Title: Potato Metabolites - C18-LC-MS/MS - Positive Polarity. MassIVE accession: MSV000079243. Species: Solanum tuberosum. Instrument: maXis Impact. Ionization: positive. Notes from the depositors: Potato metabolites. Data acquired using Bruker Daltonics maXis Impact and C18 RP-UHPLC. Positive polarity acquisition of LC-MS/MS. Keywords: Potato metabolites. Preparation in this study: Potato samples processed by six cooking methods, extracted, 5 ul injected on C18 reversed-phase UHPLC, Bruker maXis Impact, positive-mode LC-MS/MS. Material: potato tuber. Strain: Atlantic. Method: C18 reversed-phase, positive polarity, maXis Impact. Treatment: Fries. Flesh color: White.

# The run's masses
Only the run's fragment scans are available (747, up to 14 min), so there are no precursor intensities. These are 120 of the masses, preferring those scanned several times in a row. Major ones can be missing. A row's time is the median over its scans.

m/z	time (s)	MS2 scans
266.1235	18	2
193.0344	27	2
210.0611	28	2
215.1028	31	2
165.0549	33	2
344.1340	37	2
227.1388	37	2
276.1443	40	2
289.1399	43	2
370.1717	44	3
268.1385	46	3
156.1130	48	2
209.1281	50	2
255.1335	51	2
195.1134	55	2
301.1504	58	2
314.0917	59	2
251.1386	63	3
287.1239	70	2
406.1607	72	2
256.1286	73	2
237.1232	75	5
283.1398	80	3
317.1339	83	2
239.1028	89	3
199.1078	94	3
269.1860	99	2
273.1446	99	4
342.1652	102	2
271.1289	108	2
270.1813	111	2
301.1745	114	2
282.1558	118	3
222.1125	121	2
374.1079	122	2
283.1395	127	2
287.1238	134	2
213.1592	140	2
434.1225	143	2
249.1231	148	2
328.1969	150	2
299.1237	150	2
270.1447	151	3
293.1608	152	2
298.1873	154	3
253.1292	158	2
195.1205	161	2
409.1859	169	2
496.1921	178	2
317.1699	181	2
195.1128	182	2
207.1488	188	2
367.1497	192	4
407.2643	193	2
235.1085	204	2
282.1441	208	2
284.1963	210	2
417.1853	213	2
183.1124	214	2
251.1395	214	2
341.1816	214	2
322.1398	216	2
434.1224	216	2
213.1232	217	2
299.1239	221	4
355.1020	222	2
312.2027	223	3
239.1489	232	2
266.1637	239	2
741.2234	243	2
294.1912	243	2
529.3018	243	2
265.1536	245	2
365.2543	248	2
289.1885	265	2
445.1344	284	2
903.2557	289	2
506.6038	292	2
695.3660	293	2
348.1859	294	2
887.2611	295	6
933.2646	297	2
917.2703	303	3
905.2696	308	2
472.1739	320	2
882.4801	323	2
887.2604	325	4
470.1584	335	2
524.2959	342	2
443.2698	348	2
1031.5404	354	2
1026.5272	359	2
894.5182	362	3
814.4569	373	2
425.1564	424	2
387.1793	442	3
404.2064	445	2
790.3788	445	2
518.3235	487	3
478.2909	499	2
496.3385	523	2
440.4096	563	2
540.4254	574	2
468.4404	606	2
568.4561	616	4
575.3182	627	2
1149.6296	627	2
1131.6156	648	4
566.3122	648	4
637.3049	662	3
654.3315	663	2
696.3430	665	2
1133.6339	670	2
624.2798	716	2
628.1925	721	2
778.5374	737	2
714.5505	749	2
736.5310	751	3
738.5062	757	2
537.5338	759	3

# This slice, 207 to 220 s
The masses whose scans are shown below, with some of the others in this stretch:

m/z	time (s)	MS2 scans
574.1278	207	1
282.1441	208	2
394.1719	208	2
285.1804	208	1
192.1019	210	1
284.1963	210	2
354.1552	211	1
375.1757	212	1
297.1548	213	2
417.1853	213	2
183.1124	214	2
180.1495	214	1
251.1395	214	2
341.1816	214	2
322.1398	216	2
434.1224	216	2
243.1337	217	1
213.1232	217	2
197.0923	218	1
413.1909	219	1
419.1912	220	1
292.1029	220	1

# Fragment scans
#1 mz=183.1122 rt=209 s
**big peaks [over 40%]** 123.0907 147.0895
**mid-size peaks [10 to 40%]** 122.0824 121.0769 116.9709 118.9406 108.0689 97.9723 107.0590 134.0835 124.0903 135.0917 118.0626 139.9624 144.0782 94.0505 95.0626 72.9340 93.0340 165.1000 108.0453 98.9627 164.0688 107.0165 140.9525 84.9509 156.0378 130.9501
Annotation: Ion C9H15N2O2+, likely [M+H]+ of C9H14N2O2; structure open.

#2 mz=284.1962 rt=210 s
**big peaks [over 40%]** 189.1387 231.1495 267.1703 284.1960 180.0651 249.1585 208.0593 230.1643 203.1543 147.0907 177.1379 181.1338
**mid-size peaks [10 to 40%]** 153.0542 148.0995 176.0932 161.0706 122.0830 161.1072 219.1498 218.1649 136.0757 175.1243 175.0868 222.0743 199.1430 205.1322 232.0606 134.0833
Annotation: Ion C14H26N3O3+, likely [M+H]+ of C14H25N3O3; structure open. (p = 0.82).
Fragment ions:
  m/z 284.1960 precursor
  m/z 267.1703 C14H23N2O3+ loss of NH3
  m/z 249.1585 C14H21N2O2+ loss of H2O + NH3
  m/z 231.1495 C14H19N2O+ loss of 2 H2O + NH3
  m/z 230.1643 C14H20N3+ loss of 3 H2O
  m/z 219.1498 C13H19N2O+
  m/z 218.1649 C13H20N3+
  m/z 205.1322 C12H17N2O+
  m/z 203.1543 C13H19N2+
  m/z 199.1430 C10H19N2O2+ loss of C4H7NO
  m/z 189.1387 C12H17N2+
  m/z 181.1338 C10H17N2O+ loss of C4H9NO2
  m/z 177.1379 C11H17N2+ loss of C3H9NO3
  m/z 175.1243 C11H15N2+
  m/z 153.0542 C8H9O3+ loss of C6H17N3
  m/z 148.0995 C9H12N2+•
  m/z 147.0907 C9H11N2+
  m/z 136.0757 C8H10NO+ loss of C6H16N2O2
  m/z 134.0833 C8H10N2+•
  m/z 122.0830 C7H10N2+•

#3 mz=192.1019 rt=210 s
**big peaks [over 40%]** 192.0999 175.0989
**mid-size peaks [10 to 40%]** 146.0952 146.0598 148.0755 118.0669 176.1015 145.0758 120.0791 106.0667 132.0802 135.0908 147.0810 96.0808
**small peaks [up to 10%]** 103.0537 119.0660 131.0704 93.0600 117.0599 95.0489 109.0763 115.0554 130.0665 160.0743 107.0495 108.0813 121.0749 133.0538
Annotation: Mass differences fit CH3NO to 147.0810, C2H6O to 146.0598, C2H4O2 to 132.0802. Formula candidates: C11H14NO2+, score 0.78. Top candidate: [M+H]+ of C11H13NO2. Assuming C11H14NO2+: assigned ions: 148.0755 C9H10NO+, 147.0810 C10H11O+, 146.0952 C10H12N+, 146.0598 C9H8NO+, 132.0802 C9H10N+, 115.0554 C9H7+, 108.0813 C7H10N+, 107.0495 C7H7O+, 103.0537 C8H7+, 96.0808 C6H10N+, 95.0489 C6H7O+.

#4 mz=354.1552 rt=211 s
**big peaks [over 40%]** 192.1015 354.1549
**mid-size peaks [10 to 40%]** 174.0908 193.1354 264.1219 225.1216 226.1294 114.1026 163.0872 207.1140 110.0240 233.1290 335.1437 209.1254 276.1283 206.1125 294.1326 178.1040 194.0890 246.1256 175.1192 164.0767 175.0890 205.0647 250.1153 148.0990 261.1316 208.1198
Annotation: Tentative composition C17H24NO7+. This scan alone may not settle the call. (p = 0.88).
Fragment ions:
  m/z 354.1549 precursor
  m/z 294.1326 C15H20NO5+ loss of C2H4O2
  m/z 264.1219 C14H18NO4+ loss of C3H6O3
  m/z 261.1316 C12H21O6+ loss of C5H3NO
  m/z 246.1256 C15H18O3+•
  m/z 205.0647 C15H9O+
  m/z 192.1015 C11H14NO2+ loss of C6H10O5
  m/z 174.0908 C11H12NO+ loss of C6H12O6
  m/z 110.0240 C5H4NO2+

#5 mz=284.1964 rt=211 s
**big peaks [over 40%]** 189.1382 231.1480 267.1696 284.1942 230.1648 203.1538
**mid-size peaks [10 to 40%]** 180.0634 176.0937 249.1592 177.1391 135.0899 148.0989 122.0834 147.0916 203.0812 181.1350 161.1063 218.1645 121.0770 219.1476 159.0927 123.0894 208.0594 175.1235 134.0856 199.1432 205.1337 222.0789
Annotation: Ion C14H26N3O3+, likely [M+H]+ of C14H25N3O3; structure open. (p = 0.82). Likely class: Diazines.
Fragment ions:
  m/z 284.1942 precursor
  m/z 267.1696 C14H23N2O3+ loss of NH3
  m/z 249.1592 C14H21N2O2+ loss of H2O + NH3
  m/z 231.1480 C14H19N2O+ loss of 2 H2O + NH3
  m/z 230.1648 C14H20N3+ loss of 3 H2O
  m/z 219.1476 C13H19N2O+
  m/z 218.1645 C13H20N3+
  m/z 205.1337 C12H17N2O+
  m/z 203.1538 C13H19N2+
  m/z 199.1432 C10H19N2O2+ loss of C4H7NO
  m/z 189.1382 C12H17N2+
  m/z 177.1391 C11H17N2+ loss of C3H9NO3
  m/z 175.1235 C11H15N2+
  m/z 148.0989 C9H12N2+•
  m/z 147.0916 C9H11N2+
  m/z 122.0834 C7H10N2+•
  m/z 121.0770 C7H9N2+ loss of C7H17NO3

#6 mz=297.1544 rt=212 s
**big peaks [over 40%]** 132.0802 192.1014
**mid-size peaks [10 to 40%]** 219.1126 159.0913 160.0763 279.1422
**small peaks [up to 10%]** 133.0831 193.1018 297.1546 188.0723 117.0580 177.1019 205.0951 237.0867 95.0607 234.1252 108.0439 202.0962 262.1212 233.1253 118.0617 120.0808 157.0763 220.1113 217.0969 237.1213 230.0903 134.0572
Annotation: Tentative composition C13H21N4O4+. (p = 0.58).
Fragment ions:
  m/z 297.1546 precursor
  m/z 237.0867 C11H13N2O4+ loss of C2H8N2
  m/z 234.1252 C12H16N3O2+ loss of CH5NO2
  m/z 233.1253 C8H17N4O4+ loss of C5H4
  m/z 219.1126 C12H15N2O2+ loss of CH6N2O2
  m/z 202.0962 C11H12N3O+
  m/z 192.1014 C11H14NO2+ loss of C2H7N3O2
  m/z 177.1019 C10H13N2O+ loss of C3H8N2O3
  m/z 160.0763 C10H10NO+ loss of C3H11N3O3
  m/z 159.0913 C10H11N2+ loss of C3H10N2O4
  m/z 132.0802 C9H10N+ loss of C4H11N3O4
  m/z 120.0808 C8H10N+ loss of C5H11N3O4
  m/z 118.0617 C3H8N3O2+ loss of C10H13NO2
  m/z 108.0439 C6H6NO+ loss of C7H15N3O3
  m/z 95.0607 C5H7N2+
Candidates for C13H20N4O4 [M+H]+, with the chance of each:
  COC(=O)C(CCCNC(=N)N)n1c(C=O)ccc1CO (in silico), p=0.15
  not listed, p=0.85

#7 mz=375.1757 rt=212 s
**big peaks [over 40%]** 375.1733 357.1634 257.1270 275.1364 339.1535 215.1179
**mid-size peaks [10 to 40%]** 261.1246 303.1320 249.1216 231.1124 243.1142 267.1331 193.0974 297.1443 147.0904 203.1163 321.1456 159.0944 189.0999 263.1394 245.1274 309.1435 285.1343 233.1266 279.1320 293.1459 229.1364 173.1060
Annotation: Ion C16H27N2O8+, likely [M+H]+ of C16H26N2O8; structure open. (p = 0.96).
Fragment ions:
  m/z 375.1733 precursor
  m/z 357.1634 C16H25N2O7+ loss of H2O
  m/z 339.1535 C16H23N2O6+ loss of 2 H2O
  m/z 321.1456 C16H21N2O5+ loss of 3 H2O
  m/z 309.1435 C15H21N2O5+
  m/z 297.1443 C14H21N2O5+ loss of C2H6O3
  m/z 285.1343 C14H21O6+ loss of C2H6N2O2
  m/z 267.1331 C13H19N2O4+ loss of C3H8O4
  m/z 263.1394 C14H19N2O3+
  m/z 261.1246 C14H17N2O3+
  m/z 257.1270 C15H17N2O2+
  m/z 249.1216 C13H17N2O3+
  m/z 245.1274 C14H17N2O2+
  m/z 243.1142 C14H15N2O2+
  m/z 231.1124 C13H15N2O2+
  m/z 215.1179 C13H15N2O+
  m/z 203.1163 C12H15N2O+
  m/z 193.0974 C10H13N2O2+ loss of C6H14O6
  m/z 147.0904 C9H11N2+

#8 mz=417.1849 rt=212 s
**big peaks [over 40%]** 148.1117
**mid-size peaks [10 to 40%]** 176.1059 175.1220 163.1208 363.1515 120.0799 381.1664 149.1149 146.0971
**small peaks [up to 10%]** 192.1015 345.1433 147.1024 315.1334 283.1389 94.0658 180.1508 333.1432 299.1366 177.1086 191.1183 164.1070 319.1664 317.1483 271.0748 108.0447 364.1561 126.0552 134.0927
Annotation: Mass differences fit 3 H2O to 363.1515. Small ions: 148.1117 C10H14N+, 146.0971 C10H12N+, 94.0658 C6H8N+.

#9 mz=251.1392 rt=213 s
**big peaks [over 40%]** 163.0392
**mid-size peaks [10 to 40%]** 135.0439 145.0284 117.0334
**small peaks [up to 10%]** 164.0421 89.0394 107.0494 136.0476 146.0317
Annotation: [M+H]+ of C13H18N2O3, probably Caffeoyl putrescin, NCCCCNC(=O)C=Cc1ccc(O)c(O)c1. (p = 0.88).
Fragment ions:
  m/z 163.0392 C9H7O3+ caffeoyl acylium
  m/z 135.0439 C8H7O2+ (piece *C=Cc1ccc(O)c(O)c1)
  m/z 117.0334 C8H5O+ loss of C5H14N2O2
  m/z 89.0394 C7H5+ loss of C6H14N2O3
Candidates for C13H18N2O3 [M+H]+, with the chance of each:
  Caffeoyl putrescin, NCCCCNC(=O)C=Cc1ccc(O)c(O)c1, p=0.88
  not listed, p=0.12

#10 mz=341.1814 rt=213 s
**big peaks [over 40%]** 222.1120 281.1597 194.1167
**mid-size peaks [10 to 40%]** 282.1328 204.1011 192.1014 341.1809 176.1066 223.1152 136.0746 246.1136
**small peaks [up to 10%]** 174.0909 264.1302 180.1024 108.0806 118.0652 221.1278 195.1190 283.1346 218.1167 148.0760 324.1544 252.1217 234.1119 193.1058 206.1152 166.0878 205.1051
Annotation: Mass differences fit C2H4O2 to 281.1597. Formula candidates: C15H25N4O5+, score 0.61. Top candidate: [M+H]+ of C15H24N4O5. Assuming C15H25N4O5+: fragments: 324.1544 C15H22N3O5+, 282.1328 C14H20NO5+, 281.1597 C13H21N4O3+, 246.1136 C14H16NO3+, 234.1119 C13H16NO3+, 222.1120 C12H16NO3+, 221.1278 C12H17N2O2+, 218.1167 C13H16NO2+, 204.1011 C12H14NO2+, 194.1167 C11H16NO2+, 192.1014 C11H14NO2+, 180.1024 C10H14NO2+, 176.1066 C11H14NO+, 174.0909 C11H12NO+, 148.0760 C9H10NO+, 118.0652 C8H8N+, 108.0806 C7H10N+.

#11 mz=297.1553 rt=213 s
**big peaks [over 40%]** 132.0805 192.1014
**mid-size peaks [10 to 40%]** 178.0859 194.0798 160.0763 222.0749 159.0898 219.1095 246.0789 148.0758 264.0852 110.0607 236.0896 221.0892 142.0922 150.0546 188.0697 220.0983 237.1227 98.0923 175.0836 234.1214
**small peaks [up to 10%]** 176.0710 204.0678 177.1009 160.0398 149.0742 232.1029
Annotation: Mass differences fit C6H6 to 219.1095. Small ions: 132.0805 C9H10N+, 110.0607 C6H8NO+. Formula candidates: C13H21N4O4+, score 0.15.

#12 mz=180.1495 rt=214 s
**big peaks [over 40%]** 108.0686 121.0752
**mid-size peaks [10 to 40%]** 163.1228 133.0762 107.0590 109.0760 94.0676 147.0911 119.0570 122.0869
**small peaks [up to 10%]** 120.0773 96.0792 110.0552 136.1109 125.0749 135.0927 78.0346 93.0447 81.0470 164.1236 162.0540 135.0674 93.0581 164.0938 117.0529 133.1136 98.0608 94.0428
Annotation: Ion C10H18N3+, likely [M+H]+ of C10H17N3; structure open. (p = 0.83).
Fragment ions:
  m/z 163.1228 C10H15N2+ loss of NH3
  m/z 136.1109 C9H14N+ loss of CH4N2
  m/z 135.0927 C8H11N2+ loss of C2H7N
  m/z 121.0752 C7H9N2+ loss of C3H9N
  m/z 109.0760 C6H9N2+ loss of C4H9N
  m/z 108.0686 C6H8N2+•
  m/z 93.0447 C5H5N2+ loss of C5H13N
  m/z 78.0346 C5H4N+ loss of C5H14N2

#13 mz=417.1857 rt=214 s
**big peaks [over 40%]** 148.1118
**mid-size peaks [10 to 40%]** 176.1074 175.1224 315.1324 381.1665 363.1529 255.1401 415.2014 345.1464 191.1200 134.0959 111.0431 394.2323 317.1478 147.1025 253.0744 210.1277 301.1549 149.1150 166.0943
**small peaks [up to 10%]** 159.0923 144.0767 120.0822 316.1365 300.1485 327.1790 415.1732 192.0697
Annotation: Mass differences fit 2 H2O to 381.1665, 3 H2O to 363.1529. Small ions: 148.1118 C10H14N+, 134.0959 C9H12N+.

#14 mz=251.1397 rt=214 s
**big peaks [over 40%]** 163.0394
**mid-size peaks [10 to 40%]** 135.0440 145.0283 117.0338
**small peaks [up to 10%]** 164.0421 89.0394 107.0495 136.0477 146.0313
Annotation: [M+H]+ of C13H18N2O3, probably Caffeoyl putrescin, NCCCCNC(=O)C=Cc1ccc(O)c(O)c1. (p = 0.88).
Fragment ions:
  m/z 163.0394 C9H7O3+ caffeoyl acylium
  m/z 135.0440 C8H7O2+ (piece *C=Cc1ccc(O)c(O)c1)
  m/z 117.0338 C8H5O+ loss of C5H14N2O2
  m/z 89.0394 C7H5+ loss of C6H14N2O3
Candidates for C13H18N2O3 [M+H]+, with the chance of each:
  Caffeoyl putrescin, NCCCCNC(=O)C=Cc1ccc(O)c(O)c1, p=0.88
  not listed, p=0.12

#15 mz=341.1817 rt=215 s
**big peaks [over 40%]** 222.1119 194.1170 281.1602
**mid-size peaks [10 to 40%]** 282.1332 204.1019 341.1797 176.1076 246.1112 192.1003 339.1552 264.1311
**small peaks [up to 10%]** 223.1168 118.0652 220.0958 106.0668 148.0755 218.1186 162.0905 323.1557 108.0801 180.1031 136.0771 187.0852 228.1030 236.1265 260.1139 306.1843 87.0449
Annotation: Mass differences fit C2H4O2 to 281.1602. Formula candidates: C15H25N4O5+, score 0.53. Top candidate: [M+H]+ of C15H24N4O5. Assuming C15H25N4O5+: fragment formulas: 282.1332 C14H20NO5+, 281.1602 C13H21N4O3+, 228.1030 C14H14NO2+, 222.1119 C12H16NO3+, 220.0958 C12H14NO3+, 218.1186 C13H16NO2+, 204.1019 C12H14NO2+, 194.1170 C11H16NO2+, 187.0852 C11H11N2O+, 180.1031 C10H14NO2+, 176.1076 C11H14NO+, 162.0905 C10H12NO+, 148.0755 C9H10NO+, 118.0652 C8H8N+, 108.0801 C7H10N+, 87.0449 C4H7O2+.

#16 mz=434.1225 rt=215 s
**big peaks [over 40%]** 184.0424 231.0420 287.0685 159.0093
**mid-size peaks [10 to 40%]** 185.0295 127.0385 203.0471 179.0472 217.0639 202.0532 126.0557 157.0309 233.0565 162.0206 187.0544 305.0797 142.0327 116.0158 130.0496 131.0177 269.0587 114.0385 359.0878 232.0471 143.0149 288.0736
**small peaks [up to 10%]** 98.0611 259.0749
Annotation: Ion C16H24N3O9S+, likely [M+H]+ of C16H23N3O9S; structure open. (p = 0.75). Likely class: Carboxylic acids and derivatives.
Fragment ions:
  m/z 305.0797 C11H17N2O6S+ loss of C5H7NO3
  m/z 269.0587 C11H13N2O4S+ loss of C5H11NO5
  m/z 259.0749 C10H15N2O4S+ loss of C6H9NO5
  m/z 233.0565 C11H9N2O4+
  m/z 231.0420 C8H11N2O4S+
  m/z 203.0471 C7H11N2O3S+
  m/z 202.0532 C8H12NO3S+
  m/z 185.0295 C4H9O8+
  m/z 184.0424 C8H10NO2S+
  m/z 179.0472 C5H11N2O3S+
  m/z 159.0093 C4H5N3O2S+•
  m/z 157.0309 C7H9O2S+
  m/z 142.0327 C6H8NOS+
  m/z 130.0496 C5H8NO3+
  m/z 127.0385 C6H7O3+
  m/z 126.0557 C6H8NO2+
  m/z 116.0158 C4H6NOS+
  m/z 98.0611 C5H8NO+

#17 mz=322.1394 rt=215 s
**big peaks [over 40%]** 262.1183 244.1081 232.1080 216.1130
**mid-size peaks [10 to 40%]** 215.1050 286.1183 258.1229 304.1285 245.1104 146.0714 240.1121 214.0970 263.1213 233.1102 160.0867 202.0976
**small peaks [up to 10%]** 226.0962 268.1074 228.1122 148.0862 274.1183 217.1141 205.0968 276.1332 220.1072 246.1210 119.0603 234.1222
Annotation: Ion C15H20N3O5+, likely [M+H]+ of C15H19N3O5; structure open. (p = 0.98).
Fragment ions:
  m/z 304.1285 C15H18N3O4+ loss of H2O
  m/z 286.1183 C15H16N3O3+ loss of 2 H2O
  m/z 276.1332 C14H18N3O3+ loss of CH2O2
  m/z 274.1183 C14H16N3O3+ loss of CH4O2
  m/z 268.1074 C15H14N3O2+ loss of 3 H2O
  m/z 262.1183 C13H16N3O3+ loss of C2H4O2
  m/z 258.1229 C14H16N3O2+ loss of CH2O2 + H2O
  m/z 244.1081 C13H14N3O2+ loss of C2H6O3
  m/z 240.1121 C14H14N3O+
  m/z 234.1222 C12H16N3O2+ loss of C3H4O3
  m/z 232.1080 C12H14N3O2+ loss of C3H6O3
  m/z 228.1122 C13H14N3O+ loss of C2H6O4
  m/z 226.0962 C13H12N3O+
  m/z 220.1072 C11H14N3O2+ loss of C4H6O3
  m/z 216.1130 C12H14N3O+ loss of C3H6O4
  m/z 214.0970 C12H12N3O+ loss of C3H8O4
  m/z 205.0968 C11H13N2O2+ loss of C4H7NO3
  m/z 202.0976 C11H12N3O+ loss of C4H8O4
  m/z 160.0867 C9H10N3+ loss of C6H10O5
  m/z 148.0862 C8H10N3+ loss of C7H10O5
  m/z 146.0714 C8H8N3+ loss of C7H12O5
  m/z 119.0603 C7H7N2+

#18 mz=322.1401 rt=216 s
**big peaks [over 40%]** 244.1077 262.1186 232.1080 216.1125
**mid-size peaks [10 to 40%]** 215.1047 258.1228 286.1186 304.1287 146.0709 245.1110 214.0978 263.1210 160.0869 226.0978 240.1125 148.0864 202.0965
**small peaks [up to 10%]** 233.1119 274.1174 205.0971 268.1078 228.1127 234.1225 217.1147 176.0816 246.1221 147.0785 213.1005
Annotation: Ion C15H20N3O5+, likely [M+H]+ of C15H19N3O5; structure open. (p = 0.98).
Fragment ions:
  m/z 304.1287 C15H18N3O4+ loss of H2O
  m/z 286.1186 C15H16N3O3+ loss of 2 H2O
  m/z 274.1174 C14H16N3O3+ loss of CH4O2
  m/z 268.1078 C15H14N3O2+ loss of 3 H2O
  m/z 262.1186 C13H16N3O3+ loss of C2H4O2
  m/z 258.1228 C14H16N3O2+ loss of CH2O2 + H2O
  m/z 246.1221 C13H16N3O2+ loss of C2H4O3
  m/z 244.1077 C13H14N3O2+ loss of C2H6O3
  m/z 240.1125 C14H14N3O+
  m/z 234.1225 C12H16N3O2+ loss of C3H4O3
  m/z 232.1080 C12H14N3O2+ loss of C3H6O3
  m/z 228.1127 C13H14N3O+ loss of C2H6O4
  m/z 226.0978 C13H12N3O+
  m/z 216.1125 C12H14N3O+ loss of C3H6O4
  m/z 215.1047 C12H13N3O+•
  m/z 214.0978 C12H12N3O+ loss of C3H8O4
  m/z 205.0971 C11H13N2O2+ loss of C4H7NO3
  m/z 202.0965 C11H12N3O+ loss of C4H8O4
  m/z 176.0816 C9H10N3O+ loss of C6H10O4
  m/z 160.0869 C9H10N3+ loss of C6H10O5
  m/z 148.0864 C8H10N3+ loss of C7H10O5
  m/z 146.0709 C8H8N3+ loss of C7H12O5

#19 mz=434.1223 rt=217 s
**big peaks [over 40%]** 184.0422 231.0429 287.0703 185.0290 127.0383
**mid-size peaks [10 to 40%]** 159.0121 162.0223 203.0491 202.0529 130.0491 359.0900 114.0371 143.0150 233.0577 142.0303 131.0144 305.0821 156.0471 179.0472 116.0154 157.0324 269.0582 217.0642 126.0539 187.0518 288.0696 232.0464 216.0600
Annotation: Ion C16H24N3O9S+, likely [M+H]+ of C16H23N3O9S; structure open. (p = 0.76).
Fragment ions:
  m/z 359.0900 C14H19N2O7S+ loss of C2H5NO2
  m/z 305.0821 C11H17N2O6S+ loss of C5H7NO3
  m/z 287.0703 C11H15N2O5S+ loss of C5H9NO4
  m/z 269.0582 C11H13N2O4S+ loss of C5H11NO5
  m/z 233.0577 C8H13N2O4S+
  m/z 231.0429 C8H11N2O4S+
  m/z 202.0529 C8H12NO3S+
  m/z 185.0290 C4H9O8+
  m/z 184.0422 C8H10NO2S+
  m/z 179.0472 C5H11N2O3S+
  m/z 162.0223 C5H8NO3S+
  m/z 159.0121 C6H7O3S+
  m/z 157.0324 C7H9O2S+
  m/z 156.0471 C7H10NOS+
  m/z 130.0491 C5H8NO3+
  m/z 127.0383 C6H7O3+
  m/z 126.0539 C6H8NO2+
  m/z 116.0154 C4H6NOS+
  m/z 114.0371 C5H8NS+

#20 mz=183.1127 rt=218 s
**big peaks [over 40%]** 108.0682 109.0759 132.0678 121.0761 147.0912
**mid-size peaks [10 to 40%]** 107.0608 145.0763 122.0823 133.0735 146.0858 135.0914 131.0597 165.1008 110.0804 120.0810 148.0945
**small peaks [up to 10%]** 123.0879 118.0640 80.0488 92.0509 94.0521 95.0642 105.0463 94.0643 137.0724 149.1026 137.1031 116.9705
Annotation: Ion C9H15N2O2+, likely [M+H]+ of C9H14N2O2; structure open. (p = 0.96). Likely class: Diazines.
Fragment ions:
  m/z 147.0912 C9H11N2+ loss of 2 H2O
  m/z 135.0914 C8H11N2+ loss of CH4O2
  m/z 132.0678 C8H8N2+•
  m/z 131.0597 C8H7N2+
  m/z 121.0761 C7H9N2+ loss of C2H6O2
  m/z 120.0810 C8H10N+ loss of CH5NO2
  m/z 118.0640 C8H8N+
  m/z 109.0759 C6H9N2+ loss of C3H6O2
  m/z 108.0682 C6H8N2+•
  m/z 107.0608 C6H7N2+ loss of C3H8O2
  m/z 94.0643 C6H8N+ loss of C3H7NO2
  m/z 80.0488 C5H6N+ loss of C4H9NO2

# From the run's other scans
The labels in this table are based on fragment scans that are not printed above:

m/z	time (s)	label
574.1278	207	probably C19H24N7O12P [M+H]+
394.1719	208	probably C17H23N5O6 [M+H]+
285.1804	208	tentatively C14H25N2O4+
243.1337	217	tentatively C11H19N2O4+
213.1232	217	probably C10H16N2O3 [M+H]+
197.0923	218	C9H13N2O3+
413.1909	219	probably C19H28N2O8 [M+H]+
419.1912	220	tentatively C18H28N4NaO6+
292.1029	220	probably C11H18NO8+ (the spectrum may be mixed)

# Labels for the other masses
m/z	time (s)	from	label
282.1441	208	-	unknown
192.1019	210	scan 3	unknown
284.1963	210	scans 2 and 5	probably C14H25N3O3 [M+H]+
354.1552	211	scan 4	tentatively C17H24NO7+
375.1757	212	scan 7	probably C16H26N2O8 [M+H]+
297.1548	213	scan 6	tentatively C13H21N4O4+
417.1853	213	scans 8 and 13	unknown
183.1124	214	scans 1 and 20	probably C9H14N2O2 [M+H]+
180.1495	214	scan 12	probably C10H17N3 [M+H]+
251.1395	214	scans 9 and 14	likely Caffeoyl putrescin, C13H18N2O3 [M+H]+
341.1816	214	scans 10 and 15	unknown
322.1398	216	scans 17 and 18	probably C15H19N3O5 [M+H]+
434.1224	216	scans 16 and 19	probably C16H23N3O9S [M+H]+